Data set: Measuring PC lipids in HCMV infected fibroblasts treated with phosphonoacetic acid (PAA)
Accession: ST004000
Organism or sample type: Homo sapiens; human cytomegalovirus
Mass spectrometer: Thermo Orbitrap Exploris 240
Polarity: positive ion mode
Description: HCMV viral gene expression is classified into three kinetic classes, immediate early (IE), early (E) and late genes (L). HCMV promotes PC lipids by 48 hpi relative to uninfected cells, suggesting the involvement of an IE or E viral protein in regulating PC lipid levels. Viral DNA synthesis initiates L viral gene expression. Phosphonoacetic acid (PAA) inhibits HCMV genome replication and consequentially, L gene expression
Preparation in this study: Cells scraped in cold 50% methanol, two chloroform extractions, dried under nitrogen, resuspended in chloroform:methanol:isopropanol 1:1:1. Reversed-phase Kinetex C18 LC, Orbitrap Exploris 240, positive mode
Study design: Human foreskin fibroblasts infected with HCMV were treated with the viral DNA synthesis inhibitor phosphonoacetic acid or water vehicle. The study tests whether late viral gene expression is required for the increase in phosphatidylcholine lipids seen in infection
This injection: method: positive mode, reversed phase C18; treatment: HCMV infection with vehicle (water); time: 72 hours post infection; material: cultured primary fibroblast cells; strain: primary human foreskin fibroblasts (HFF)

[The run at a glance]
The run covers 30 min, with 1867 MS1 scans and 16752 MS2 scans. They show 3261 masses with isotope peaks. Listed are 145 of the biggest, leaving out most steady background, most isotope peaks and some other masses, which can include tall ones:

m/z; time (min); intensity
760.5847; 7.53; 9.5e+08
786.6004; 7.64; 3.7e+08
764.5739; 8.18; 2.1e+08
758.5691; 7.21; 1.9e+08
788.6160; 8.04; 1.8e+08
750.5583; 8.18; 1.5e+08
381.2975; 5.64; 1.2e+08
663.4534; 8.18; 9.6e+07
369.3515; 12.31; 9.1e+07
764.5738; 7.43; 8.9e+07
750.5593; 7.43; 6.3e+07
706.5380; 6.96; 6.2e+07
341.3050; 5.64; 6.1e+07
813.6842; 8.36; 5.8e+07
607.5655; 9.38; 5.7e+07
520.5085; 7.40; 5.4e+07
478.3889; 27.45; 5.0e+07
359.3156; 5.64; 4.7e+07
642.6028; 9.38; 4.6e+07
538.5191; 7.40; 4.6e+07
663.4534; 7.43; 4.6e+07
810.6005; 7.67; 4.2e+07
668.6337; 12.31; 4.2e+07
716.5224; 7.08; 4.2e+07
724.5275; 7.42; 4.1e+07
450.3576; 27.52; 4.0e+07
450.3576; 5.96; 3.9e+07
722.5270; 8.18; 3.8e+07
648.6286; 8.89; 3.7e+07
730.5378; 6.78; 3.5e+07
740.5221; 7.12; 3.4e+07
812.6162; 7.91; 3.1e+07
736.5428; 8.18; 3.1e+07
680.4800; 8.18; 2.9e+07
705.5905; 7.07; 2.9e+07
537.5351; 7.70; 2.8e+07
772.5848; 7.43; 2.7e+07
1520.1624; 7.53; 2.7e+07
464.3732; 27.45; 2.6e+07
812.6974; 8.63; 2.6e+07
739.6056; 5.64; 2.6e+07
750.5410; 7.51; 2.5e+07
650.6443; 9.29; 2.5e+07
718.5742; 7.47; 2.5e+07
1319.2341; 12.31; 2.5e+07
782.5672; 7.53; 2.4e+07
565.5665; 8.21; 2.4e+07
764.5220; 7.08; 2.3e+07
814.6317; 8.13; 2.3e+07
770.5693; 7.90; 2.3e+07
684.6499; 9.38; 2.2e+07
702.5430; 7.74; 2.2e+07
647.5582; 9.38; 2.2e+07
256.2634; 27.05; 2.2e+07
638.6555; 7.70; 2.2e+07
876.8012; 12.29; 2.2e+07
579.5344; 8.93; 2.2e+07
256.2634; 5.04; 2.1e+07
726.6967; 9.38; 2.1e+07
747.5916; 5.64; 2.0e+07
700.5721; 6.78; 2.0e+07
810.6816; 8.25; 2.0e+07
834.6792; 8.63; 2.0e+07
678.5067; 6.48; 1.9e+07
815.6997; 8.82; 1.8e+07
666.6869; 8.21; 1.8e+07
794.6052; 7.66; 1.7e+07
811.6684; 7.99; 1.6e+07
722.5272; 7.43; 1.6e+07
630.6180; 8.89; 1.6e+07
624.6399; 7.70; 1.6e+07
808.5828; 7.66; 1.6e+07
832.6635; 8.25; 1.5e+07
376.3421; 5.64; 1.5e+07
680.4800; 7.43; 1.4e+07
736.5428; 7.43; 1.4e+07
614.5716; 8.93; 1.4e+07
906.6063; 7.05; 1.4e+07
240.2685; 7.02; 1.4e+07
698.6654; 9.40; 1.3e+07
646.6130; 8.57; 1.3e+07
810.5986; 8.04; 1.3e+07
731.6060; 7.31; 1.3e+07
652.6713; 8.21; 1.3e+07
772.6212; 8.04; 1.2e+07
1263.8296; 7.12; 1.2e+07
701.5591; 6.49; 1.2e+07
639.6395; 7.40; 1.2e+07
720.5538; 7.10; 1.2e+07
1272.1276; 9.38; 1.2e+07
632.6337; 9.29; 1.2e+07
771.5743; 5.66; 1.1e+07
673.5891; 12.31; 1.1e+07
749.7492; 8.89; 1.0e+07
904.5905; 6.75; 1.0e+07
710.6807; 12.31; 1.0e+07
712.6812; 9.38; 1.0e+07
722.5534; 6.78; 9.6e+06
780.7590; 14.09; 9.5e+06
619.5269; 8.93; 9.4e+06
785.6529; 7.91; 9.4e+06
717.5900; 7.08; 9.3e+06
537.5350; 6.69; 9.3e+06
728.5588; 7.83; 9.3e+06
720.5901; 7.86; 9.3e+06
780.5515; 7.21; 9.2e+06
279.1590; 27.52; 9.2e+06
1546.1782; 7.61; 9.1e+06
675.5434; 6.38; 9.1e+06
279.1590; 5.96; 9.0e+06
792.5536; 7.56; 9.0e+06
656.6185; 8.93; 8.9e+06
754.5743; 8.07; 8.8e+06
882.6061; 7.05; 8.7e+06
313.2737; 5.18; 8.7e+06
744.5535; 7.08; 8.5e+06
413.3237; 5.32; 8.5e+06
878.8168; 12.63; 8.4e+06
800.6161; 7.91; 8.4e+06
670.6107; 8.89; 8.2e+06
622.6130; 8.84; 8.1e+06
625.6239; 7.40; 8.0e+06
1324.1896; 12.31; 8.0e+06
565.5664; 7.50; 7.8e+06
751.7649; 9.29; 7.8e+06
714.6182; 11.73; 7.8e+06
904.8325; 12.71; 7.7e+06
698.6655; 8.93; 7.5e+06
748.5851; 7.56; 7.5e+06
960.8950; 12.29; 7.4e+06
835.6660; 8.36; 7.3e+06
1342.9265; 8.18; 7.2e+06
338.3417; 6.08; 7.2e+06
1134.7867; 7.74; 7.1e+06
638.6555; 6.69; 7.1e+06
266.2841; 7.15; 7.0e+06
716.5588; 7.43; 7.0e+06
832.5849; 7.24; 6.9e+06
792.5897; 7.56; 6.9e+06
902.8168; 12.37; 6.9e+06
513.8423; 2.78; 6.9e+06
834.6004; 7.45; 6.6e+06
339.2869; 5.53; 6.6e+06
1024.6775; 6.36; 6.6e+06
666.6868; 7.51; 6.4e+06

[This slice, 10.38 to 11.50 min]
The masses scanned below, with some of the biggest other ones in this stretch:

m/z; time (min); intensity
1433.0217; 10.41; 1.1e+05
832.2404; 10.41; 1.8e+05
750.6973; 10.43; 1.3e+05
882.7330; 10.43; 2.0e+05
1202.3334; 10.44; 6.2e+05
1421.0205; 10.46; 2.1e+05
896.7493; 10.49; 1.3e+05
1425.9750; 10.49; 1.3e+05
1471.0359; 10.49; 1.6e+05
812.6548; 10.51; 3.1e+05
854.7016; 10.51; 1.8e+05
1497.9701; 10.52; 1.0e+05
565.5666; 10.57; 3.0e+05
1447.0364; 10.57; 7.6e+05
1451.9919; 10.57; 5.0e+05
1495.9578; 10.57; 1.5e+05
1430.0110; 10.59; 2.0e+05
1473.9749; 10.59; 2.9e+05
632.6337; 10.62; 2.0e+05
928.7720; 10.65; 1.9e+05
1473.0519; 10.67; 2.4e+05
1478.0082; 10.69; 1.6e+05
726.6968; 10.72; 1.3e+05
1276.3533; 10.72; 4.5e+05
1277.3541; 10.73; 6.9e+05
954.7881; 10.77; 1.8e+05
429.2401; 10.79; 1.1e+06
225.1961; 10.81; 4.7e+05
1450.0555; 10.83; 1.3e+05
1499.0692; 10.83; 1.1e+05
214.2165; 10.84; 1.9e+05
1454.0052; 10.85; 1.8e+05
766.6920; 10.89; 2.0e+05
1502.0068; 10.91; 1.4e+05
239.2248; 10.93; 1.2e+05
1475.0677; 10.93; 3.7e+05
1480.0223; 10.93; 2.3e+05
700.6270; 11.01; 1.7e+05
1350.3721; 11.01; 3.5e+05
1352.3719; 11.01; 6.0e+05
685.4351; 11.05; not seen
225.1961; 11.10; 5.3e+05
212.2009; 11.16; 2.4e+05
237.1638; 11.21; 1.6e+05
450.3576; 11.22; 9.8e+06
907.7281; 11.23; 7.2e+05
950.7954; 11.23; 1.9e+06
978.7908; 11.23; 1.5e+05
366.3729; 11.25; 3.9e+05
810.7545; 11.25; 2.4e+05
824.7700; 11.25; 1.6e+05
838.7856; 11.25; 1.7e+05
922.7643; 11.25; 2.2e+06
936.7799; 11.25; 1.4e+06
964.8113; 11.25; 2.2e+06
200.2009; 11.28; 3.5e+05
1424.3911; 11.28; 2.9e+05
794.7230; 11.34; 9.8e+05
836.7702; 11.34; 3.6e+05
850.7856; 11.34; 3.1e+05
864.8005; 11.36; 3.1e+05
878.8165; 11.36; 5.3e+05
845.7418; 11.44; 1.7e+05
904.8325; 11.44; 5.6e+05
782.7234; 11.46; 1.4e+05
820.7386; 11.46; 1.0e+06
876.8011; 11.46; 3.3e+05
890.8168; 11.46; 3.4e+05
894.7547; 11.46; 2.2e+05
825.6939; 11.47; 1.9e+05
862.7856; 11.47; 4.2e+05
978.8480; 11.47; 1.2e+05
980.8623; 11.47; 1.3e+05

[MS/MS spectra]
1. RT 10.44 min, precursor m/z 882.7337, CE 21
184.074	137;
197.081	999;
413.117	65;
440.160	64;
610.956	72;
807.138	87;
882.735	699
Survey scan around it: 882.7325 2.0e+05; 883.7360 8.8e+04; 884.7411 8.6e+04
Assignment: Best ion formula, uncertain: C59H96NO4+. (p = 0.69).
Ranked candidates for C59H92O4 [M+NH4]+: Ubiquinol, COc1c(O)c(C)c(CC=C(C)CCC=C(C)CCC=C(C)CCC=C(C)CCC=C(C)CCC=C(C)CCC=C(C)CCC=C(C)CCC=C(C)CCC=C(C)C)c(O)c1OC: 0.49; something else: 0.51
Fragment ions: 882.735 = C59H96NO4+ precursor; 197.081 = C10H13O4+

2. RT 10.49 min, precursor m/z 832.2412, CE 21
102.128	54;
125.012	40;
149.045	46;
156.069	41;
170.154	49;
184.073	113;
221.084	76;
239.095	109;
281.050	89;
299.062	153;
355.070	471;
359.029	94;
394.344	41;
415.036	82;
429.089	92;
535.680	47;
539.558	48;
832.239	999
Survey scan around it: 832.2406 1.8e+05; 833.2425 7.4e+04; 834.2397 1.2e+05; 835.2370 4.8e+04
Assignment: No confident match or formula.

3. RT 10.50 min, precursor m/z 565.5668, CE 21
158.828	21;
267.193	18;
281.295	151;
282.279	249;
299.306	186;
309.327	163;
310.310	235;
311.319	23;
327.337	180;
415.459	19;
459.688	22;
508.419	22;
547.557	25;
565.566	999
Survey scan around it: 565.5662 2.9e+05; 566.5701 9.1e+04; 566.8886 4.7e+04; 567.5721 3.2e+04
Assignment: Ion formula C36H73N2O2+; adduct and structure open. (p = 1.00).
Fragment ions: 565.566 = C36H73N2O2+ precursor; 547.557 = C36H71N2O+ (loss of H2O); 327.337 = C20H43N2O+; 310.310 = C20H40NO+; 309.327 = C20H41N2+; 299.306 = C18H39N2O+; 282.279 = C18H36NO+; 281.295 = C18H37N2+

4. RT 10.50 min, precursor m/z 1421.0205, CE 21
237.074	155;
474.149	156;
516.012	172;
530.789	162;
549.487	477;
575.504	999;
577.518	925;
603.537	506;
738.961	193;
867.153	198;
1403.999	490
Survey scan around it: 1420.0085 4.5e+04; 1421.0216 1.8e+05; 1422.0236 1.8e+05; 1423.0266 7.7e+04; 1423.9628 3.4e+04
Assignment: Best ion formula, uncertain: C77H148NO17P2+. Some main peaks are unassigned, so the spectrum may be mixed.

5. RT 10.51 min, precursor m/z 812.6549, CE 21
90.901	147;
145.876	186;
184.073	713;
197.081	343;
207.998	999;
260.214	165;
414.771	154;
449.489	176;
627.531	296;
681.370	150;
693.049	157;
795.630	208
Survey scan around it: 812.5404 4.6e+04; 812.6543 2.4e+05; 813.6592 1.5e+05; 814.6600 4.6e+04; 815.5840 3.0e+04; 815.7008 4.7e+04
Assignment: Level 4: C47H91NO7P+.
Fragment ions: 197.081 = C10H13O4+; 184.073 = C5H15NO4P+

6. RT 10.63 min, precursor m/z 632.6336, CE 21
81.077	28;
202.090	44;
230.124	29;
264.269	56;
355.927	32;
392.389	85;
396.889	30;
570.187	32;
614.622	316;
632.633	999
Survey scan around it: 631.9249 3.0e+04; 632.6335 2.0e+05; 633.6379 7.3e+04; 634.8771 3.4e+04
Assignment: Ion formula C42H82NO2+; adduct and structure open. (p = 0.98).
Fragment ions: 632.633 = C42H82NO2+ precursor; 614.622 = C42H80NO+ (loss of H2O); 392.389 = C26H50NO+; 264.269 = C18H34N+

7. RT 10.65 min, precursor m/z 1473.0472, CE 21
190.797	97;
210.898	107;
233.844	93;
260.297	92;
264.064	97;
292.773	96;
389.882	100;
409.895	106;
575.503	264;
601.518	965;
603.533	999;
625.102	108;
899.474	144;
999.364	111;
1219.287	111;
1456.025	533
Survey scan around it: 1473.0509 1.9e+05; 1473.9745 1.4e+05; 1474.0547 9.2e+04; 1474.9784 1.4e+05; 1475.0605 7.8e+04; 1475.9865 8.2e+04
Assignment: Best ion formula, uncertain: C81H152NO17P2+. Some main peaks are unassigned, so the spectrum may be mixed.

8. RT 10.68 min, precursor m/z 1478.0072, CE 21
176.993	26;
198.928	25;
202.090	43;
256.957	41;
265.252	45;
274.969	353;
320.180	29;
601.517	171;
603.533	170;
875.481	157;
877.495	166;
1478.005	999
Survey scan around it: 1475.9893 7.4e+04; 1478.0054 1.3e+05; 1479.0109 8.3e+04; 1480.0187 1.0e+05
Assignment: Tentatively the lipid CL 72:5 (C81H148O17P2, [M+Na]+).

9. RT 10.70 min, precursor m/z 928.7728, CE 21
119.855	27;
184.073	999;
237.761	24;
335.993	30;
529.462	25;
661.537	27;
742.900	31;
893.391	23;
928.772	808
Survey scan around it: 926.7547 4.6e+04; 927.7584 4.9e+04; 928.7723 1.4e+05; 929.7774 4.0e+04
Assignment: Level 3: PC 46:1 | C54H106NO8P | [M+H]+. Sum composition; the individual chains are not resolved.
Fragment ions: 928.772 = C54H107NO8P+ precursor; 184.073 = C5H15NO4P+

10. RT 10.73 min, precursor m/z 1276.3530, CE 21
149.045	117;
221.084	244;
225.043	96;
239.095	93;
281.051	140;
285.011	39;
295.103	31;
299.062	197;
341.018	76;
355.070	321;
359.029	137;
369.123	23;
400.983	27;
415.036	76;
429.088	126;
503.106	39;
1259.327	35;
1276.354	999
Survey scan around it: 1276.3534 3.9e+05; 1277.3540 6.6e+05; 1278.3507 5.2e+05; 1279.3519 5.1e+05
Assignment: Mass differences fit NH3 to 1259.327.

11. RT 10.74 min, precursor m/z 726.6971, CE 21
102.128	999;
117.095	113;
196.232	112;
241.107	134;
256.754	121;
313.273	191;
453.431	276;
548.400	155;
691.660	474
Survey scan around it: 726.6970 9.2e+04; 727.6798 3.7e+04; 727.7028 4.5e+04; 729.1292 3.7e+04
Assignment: Ion formula C45H92NO5+; adduct and structure open. (p = 0.98). Class: Glycerolipids.
Fragment ions: 691.660 = C45H87O4+ (loss of H2O + NH3); 453.431 = C29H57O3+; 313.273 = C19H37O3+

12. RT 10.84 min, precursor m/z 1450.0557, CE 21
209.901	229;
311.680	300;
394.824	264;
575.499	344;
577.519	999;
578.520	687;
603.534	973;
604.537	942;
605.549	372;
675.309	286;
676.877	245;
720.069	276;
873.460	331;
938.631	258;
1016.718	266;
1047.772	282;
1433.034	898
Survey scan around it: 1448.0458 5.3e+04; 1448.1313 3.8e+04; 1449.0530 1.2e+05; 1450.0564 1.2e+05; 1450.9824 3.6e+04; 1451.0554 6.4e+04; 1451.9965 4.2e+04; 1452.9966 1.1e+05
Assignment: Ion formula C79H152NO17P2+; adduct and structure open. The selected precursor is its M+1 isotope peak.

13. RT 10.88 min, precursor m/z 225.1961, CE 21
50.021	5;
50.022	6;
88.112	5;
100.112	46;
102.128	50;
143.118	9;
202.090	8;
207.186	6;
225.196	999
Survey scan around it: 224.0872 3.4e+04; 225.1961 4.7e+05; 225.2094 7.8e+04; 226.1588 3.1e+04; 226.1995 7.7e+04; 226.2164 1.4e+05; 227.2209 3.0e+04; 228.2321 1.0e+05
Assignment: Ion formula C13H25N2O+; adduct and structure open. (p = 0.99).
Fragment ions: 225.196 = C13H25N2O+ precursor; 207.186 = C13H23N2+ (loss of H2O); 143.118 = C7H15N2O+ (loss of C6H10); 102.128 = C6H16N+; 100.112 = C6H14N+; 88.112 = C5H14N+

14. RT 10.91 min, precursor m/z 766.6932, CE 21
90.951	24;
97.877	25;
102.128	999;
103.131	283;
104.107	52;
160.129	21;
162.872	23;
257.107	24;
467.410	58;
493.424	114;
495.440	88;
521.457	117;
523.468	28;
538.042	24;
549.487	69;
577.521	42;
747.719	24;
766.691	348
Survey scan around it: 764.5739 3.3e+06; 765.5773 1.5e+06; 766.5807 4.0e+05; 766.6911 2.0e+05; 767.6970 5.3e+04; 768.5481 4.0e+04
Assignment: Ion formula C47H92NO6+; adduct and structure open. (p = 0.96). Class: Glycerolipids.
Fragment ions: 766.691 = C47H92NO6+ precursor; 549.487 = C35H65O4+; 521.457 = C33H61O4+; 495.440 = C31H59O4+; 493.424 = C31H57O4+; 467.410 = C29H55O4+

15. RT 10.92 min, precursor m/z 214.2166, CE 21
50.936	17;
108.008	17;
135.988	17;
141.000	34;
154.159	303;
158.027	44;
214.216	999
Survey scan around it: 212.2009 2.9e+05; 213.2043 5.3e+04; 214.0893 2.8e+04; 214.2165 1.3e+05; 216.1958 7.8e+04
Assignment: Ion C13H28NO+, likely [M+H]+ of C13H27NO; structure open. (p = 0.93).
Fragment ions: 214.216 = C13H28NO+ precursor; 154.159 = C10H20N+ (loss of C3H8O)

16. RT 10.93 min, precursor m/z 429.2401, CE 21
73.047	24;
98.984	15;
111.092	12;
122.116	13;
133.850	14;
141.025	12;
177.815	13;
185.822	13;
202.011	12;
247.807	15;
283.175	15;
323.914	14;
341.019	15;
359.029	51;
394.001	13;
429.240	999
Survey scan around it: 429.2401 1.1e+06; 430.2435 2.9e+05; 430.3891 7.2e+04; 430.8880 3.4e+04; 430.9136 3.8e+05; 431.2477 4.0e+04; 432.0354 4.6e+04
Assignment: Likely siloxane background ion. A better scan would help confirm this. (p = 0.93)

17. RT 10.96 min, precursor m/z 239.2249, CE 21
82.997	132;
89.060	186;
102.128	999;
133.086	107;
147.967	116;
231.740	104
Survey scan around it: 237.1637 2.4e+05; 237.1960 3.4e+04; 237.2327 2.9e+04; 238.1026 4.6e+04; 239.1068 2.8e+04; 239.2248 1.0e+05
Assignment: No annotation.

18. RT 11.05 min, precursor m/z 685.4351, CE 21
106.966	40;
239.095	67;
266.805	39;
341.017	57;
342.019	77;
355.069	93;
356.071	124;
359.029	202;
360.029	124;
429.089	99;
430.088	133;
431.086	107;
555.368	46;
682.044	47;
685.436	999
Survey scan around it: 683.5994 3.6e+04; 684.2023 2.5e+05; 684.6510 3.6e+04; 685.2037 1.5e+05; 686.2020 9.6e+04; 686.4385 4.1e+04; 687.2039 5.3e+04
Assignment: Likely siloxane background ion. (p = 0.95)

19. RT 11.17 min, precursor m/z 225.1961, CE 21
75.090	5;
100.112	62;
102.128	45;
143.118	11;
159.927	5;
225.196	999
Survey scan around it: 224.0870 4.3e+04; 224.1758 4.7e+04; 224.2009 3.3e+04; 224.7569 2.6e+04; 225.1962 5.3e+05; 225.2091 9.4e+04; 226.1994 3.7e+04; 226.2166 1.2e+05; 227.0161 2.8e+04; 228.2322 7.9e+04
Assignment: C13H24N2O, seen as [M+H]+; assigned to Dicyclohexylurea, O=C(NC1CCCCC1)NC1CCCCC1. (p = 0.91).
Ranked candidates for C13H24N2O [M+H]+: Dicyclohexylurea, O=C(NC1CCCCC1)NC1CCCCC1: 0.91; something else: 0.09
Fragment ions: 225.196 = C13H25N2O+ precursor; 143.118 = C7H15N2O+ (loss of C6H10); 102.128 = C6H16N+; 100.112 = C6H14N+

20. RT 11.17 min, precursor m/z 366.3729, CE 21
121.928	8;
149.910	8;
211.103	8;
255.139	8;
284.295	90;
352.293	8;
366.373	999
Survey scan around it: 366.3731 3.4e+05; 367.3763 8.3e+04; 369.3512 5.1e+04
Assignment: Ion formula C24H48NO+; adduct and structure open. (p = 0.91).
Fragment ions: 366.373 = C24H48NO+ precursor; 284.295 = C18H38NO+ (loss of C6H10)

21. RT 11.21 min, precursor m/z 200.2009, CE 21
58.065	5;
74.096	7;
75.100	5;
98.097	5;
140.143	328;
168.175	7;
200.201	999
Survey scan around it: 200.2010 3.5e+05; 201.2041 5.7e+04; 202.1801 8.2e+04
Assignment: Ion C12H26NO+, likely [M+H]+ of C12H25NO; structure open. (p = 0.88).
Fragment ions: 200.201 = C12H26NO+ precursor; 140.143 = C9H18N+ (loss of C3H8O)

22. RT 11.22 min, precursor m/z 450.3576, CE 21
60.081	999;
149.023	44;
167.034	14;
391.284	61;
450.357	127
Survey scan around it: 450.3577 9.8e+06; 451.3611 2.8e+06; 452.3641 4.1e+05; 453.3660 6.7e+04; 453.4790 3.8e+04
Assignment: Ion formula C27H48NO4+; adduct and structure open. (p = 0.97).
Fragment ions: 450.357 = C27H48NO4+ precursor; 391.284 = C24H39O4+ (loss of C3H9N); 149.023 = C8H5O3+; 60.081 = C3H10N+

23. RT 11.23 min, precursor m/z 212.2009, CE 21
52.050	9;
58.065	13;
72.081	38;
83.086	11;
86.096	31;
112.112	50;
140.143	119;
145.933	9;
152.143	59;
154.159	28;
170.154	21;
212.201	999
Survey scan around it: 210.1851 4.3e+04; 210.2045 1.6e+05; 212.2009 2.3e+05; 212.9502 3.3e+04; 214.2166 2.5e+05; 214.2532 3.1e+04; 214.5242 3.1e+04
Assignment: Ion formula C13H26NO+; adduct and structure open. (p = 0.99).
Fragment ions: 212.201 = C13H26NO+ precursor; 170.154 = C10H20NO+ (loss of C3H6); 154.159 = C10H20N+ (loss of C3H6O); 152.143 = C10H18N+ (loss of C3H8O); 140.143 = C9H18N+ (loss of C4H8O); 112.112 = C7H14N+; 86.096 = C5H12N+; 83.086 = C6H11+; 72.081 = C4H10N+; 58.065 = C3H8N+

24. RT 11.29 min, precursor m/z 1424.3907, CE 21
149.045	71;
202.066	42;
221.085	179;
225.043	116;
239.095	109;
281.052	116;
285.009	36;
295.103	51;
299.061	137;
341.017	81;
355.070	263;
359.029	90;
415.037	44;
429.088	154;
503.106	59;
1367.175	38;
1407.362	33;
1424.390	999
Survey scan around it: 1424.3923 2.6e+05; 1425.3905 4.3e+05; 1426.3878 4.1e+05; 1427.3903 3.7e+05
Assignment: Mass differences fit NH3 to 1407.362.

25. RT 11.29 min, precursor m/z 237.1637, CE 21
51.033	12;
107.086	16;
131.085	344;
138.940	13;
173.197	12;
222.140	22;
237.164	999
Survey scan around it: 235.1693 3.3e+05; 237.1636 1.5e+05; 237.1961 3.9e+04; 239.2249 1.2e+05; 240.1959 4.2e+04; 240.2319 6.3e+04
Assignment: Ion formula C18H21+; adduct and structure open. (p = 0.99).
Fragment ions: 237.164 = C18H21+ precursor; 131.085 = C10H11+; 107.086 = C8H11+

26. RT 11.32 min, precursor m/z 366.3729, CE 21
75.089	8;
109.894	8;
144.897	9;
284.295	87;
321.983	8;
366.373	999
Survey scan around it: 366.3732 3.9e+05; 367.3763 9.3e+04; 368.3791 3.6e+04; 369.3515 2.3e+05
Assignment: Ion formula C24H48NO+; adduct and structure open. (p = 0.94).
Fragment ions: 366.373 = C24H48NO+ precursor; 284.295 = C18H38NO+ (loss of C6H10)

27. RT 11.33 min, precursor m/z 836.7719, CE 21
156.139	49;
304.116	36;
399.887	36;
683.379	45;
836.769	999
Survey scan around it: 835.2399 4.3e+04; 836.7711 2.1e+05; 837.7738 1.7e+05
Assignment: Best ion formula, uncertain: C52H102NO6+. A better scan would help confirm this.

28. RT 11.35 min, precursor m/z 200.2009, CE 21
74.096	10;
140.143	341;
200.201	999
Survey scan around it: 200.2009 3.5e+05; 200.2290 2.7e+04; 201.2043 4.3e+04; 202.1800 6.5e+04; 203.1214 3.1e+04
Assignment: Ion formula C12H26NO+; adduct and structure open. (p = 1.00).
Fragment ions: 200.201 = C12H26NO+ precursor; 140.143 = C9H18N+ (loss of C3H8O)

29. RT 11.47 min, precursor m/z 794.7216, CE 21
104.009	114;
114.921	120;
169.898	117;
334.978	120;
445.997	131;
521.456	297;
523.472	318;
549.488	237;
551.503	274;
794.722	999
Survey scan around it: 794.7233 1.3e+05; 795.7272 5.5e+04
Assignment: Lipid: TG 46:1 (C49H92O6, [M+NH4]+).
Fragment ions: 794.722 = C49H96NO6+ precursor; 551.503 = C35H67O4+; 549.488 = C35H65O4+; 523.472 = C33H63O4+; 521.456 = C33H61O4+

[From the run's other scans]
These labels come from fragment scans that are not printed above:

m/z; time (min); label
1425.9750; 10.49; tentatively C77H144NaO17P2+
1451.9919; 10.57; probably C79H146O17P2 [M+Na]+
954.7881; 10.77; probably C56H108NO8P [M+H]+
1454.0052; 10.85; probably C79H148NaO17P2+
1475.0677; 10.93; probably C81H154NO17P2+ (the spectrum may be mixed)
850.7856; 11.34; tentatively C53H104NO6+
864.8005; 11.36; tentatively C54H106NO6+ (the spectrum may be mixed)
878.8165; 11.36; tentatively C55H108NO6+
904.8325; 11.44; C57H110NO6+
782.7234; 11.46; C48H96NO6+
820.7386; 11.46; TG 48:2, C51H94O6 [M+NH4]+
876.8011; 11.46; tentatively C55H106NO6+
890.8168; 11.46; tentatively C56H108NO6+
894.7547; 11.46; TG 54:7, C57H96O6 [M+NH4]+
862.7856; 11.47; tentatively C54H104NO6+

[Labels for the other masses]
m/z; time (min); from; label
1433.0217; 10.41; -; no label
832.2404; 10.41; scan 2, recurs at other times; no label (perhaps background, or a peak's tail)
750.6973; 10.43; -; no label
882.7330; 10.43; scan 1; tentatively C59H96NO4+
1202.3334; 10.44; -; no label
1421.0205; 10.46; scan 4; tentatively C77H148NO17P2+ (the spectrum may be mixed)
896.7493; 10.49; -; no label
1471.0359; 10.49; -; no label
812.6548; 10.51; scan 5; C47H91NO7P+
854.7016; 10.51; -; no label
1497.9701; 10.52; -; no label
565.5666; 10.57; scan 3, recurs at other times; C36H73N2O2+ (perhaps background, or a peak's tail)
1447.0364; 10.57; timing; probably [M+NH4]+ of the molecule that gives 1451.9919 (C79H146O17P2)
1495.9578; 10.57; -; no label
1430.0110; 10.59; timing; probably [M+H]+ of the molecule that gives 1451.9919 (C79H146O17P2)
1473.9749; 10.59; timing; probably [M+2Na-H]+ of the molecule that gives 1451.9919 (C79H146O17P2)
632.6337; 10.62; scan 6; C42H82NO2+
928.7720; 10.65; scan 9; PC 46:1, C54H106NO8P [M+H]+
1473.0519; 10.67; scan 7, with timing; probably [M+NH4]+ of the molecule that gives 1478.0082 (tentatively CL 72:5)
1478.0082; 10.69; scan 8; tentatively CL 72:5, C81H148O17P2 [M+Na]+
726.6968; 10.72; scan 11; C45H92NO5+
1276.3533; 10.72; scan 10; no label
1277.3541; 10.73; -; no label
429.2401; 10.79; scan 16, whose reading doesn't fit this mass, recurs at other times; no label (perhaps background, or a peak's tail)
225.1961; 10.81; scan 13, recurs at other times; C13H25N2O+ (perhaps background, or a peak's tail)
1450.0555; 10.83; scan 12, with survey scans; probably an isotope peak of 1449.0507
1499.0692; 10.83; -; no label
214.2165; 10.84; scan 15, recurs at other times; probably C13H27NO [M+H]+ (perhaps background, or a peak's tail)
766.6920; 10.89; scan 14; C47H92NO6+
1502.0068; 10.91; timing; probably [M+2Na-H]+ of the molecule that gives 1475.0677 (C81H150O17P2)
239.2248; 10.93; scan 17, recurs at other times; no label (perhaps background, or a peak's tail)
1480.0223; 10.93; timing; probably [M+Na]+ of the molecule that gives 1475.0677 (C81H150O17P2)
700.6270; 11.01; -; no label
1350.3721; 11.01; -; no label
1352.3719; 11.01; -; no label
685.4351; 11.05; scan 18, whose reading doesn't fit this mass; no label
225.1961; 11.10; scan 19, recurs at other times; Dicyclohexylurea, C13H24N2O [M+H]+, usually a lab contaminant (perhaps background, or a peak's tail)
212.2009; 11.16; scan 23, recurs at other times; C13H26NO+ (perhaps background, or a peak's tail)
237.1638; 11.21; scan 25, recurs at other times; C18H21+ (perhaps background, or a peak's tail)
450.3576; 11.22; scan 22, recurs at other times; C27H48NO4+ (perhaps background, or a peak's tail)
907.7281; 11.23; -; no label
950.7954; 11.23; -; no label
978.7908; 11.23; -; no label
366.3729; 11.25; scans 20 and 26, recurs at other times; C24H48NO+ (perhaps background, or a peak's tail)
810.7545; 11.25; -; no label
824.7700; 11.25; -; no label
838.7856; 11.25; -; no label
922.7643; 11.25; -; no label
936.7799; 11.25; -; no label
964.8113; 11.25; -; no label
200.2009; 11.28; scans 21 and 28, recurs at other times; probably C12H25NO [M+H]+ (perhaps background, or a peak's tail)
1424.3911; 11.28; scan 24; no label
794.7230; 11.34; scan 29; TG 46:1, C49H92O6 [M+NH4]+
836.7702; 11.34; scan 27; tentatively C52H102NO6+
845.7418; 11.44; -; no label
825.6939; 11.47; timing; probably [M+Na]+ of the molecule that gives 820.7386 (TG 48:2)
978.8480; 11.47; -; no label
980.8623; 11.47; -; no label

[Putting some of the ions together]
- At 10.57 min, 4 masses probably come from one molecule, C79H146O17P2: 1451.9919 [M+Na]+, 1430.0110 [M+H]+, 1447.0364 [M+NH4]+ and 1473.9749 [M+2Na-H]+.
- At 10.69 min, 2 masses probably come from one molecule, tentatively CL 72:5 (C81H148O17P2): 1478.0082 [M+Na]+ and 1473.0519 [M+NH4]+.
- At 10.93 min, 3 masses probably come from one molecule, C81H150O17P2: 1475.0677 [M+NH4]+, 1480.0223 [M+Na]+ and 1502.0068 [M+2Na-H]+.
- At 11.46 min, 2 masses probably come from one molecule, TG 48:2 (C51H94O6): 820.7386 [M+NH4]+ and 825.6939 [M+Na]+.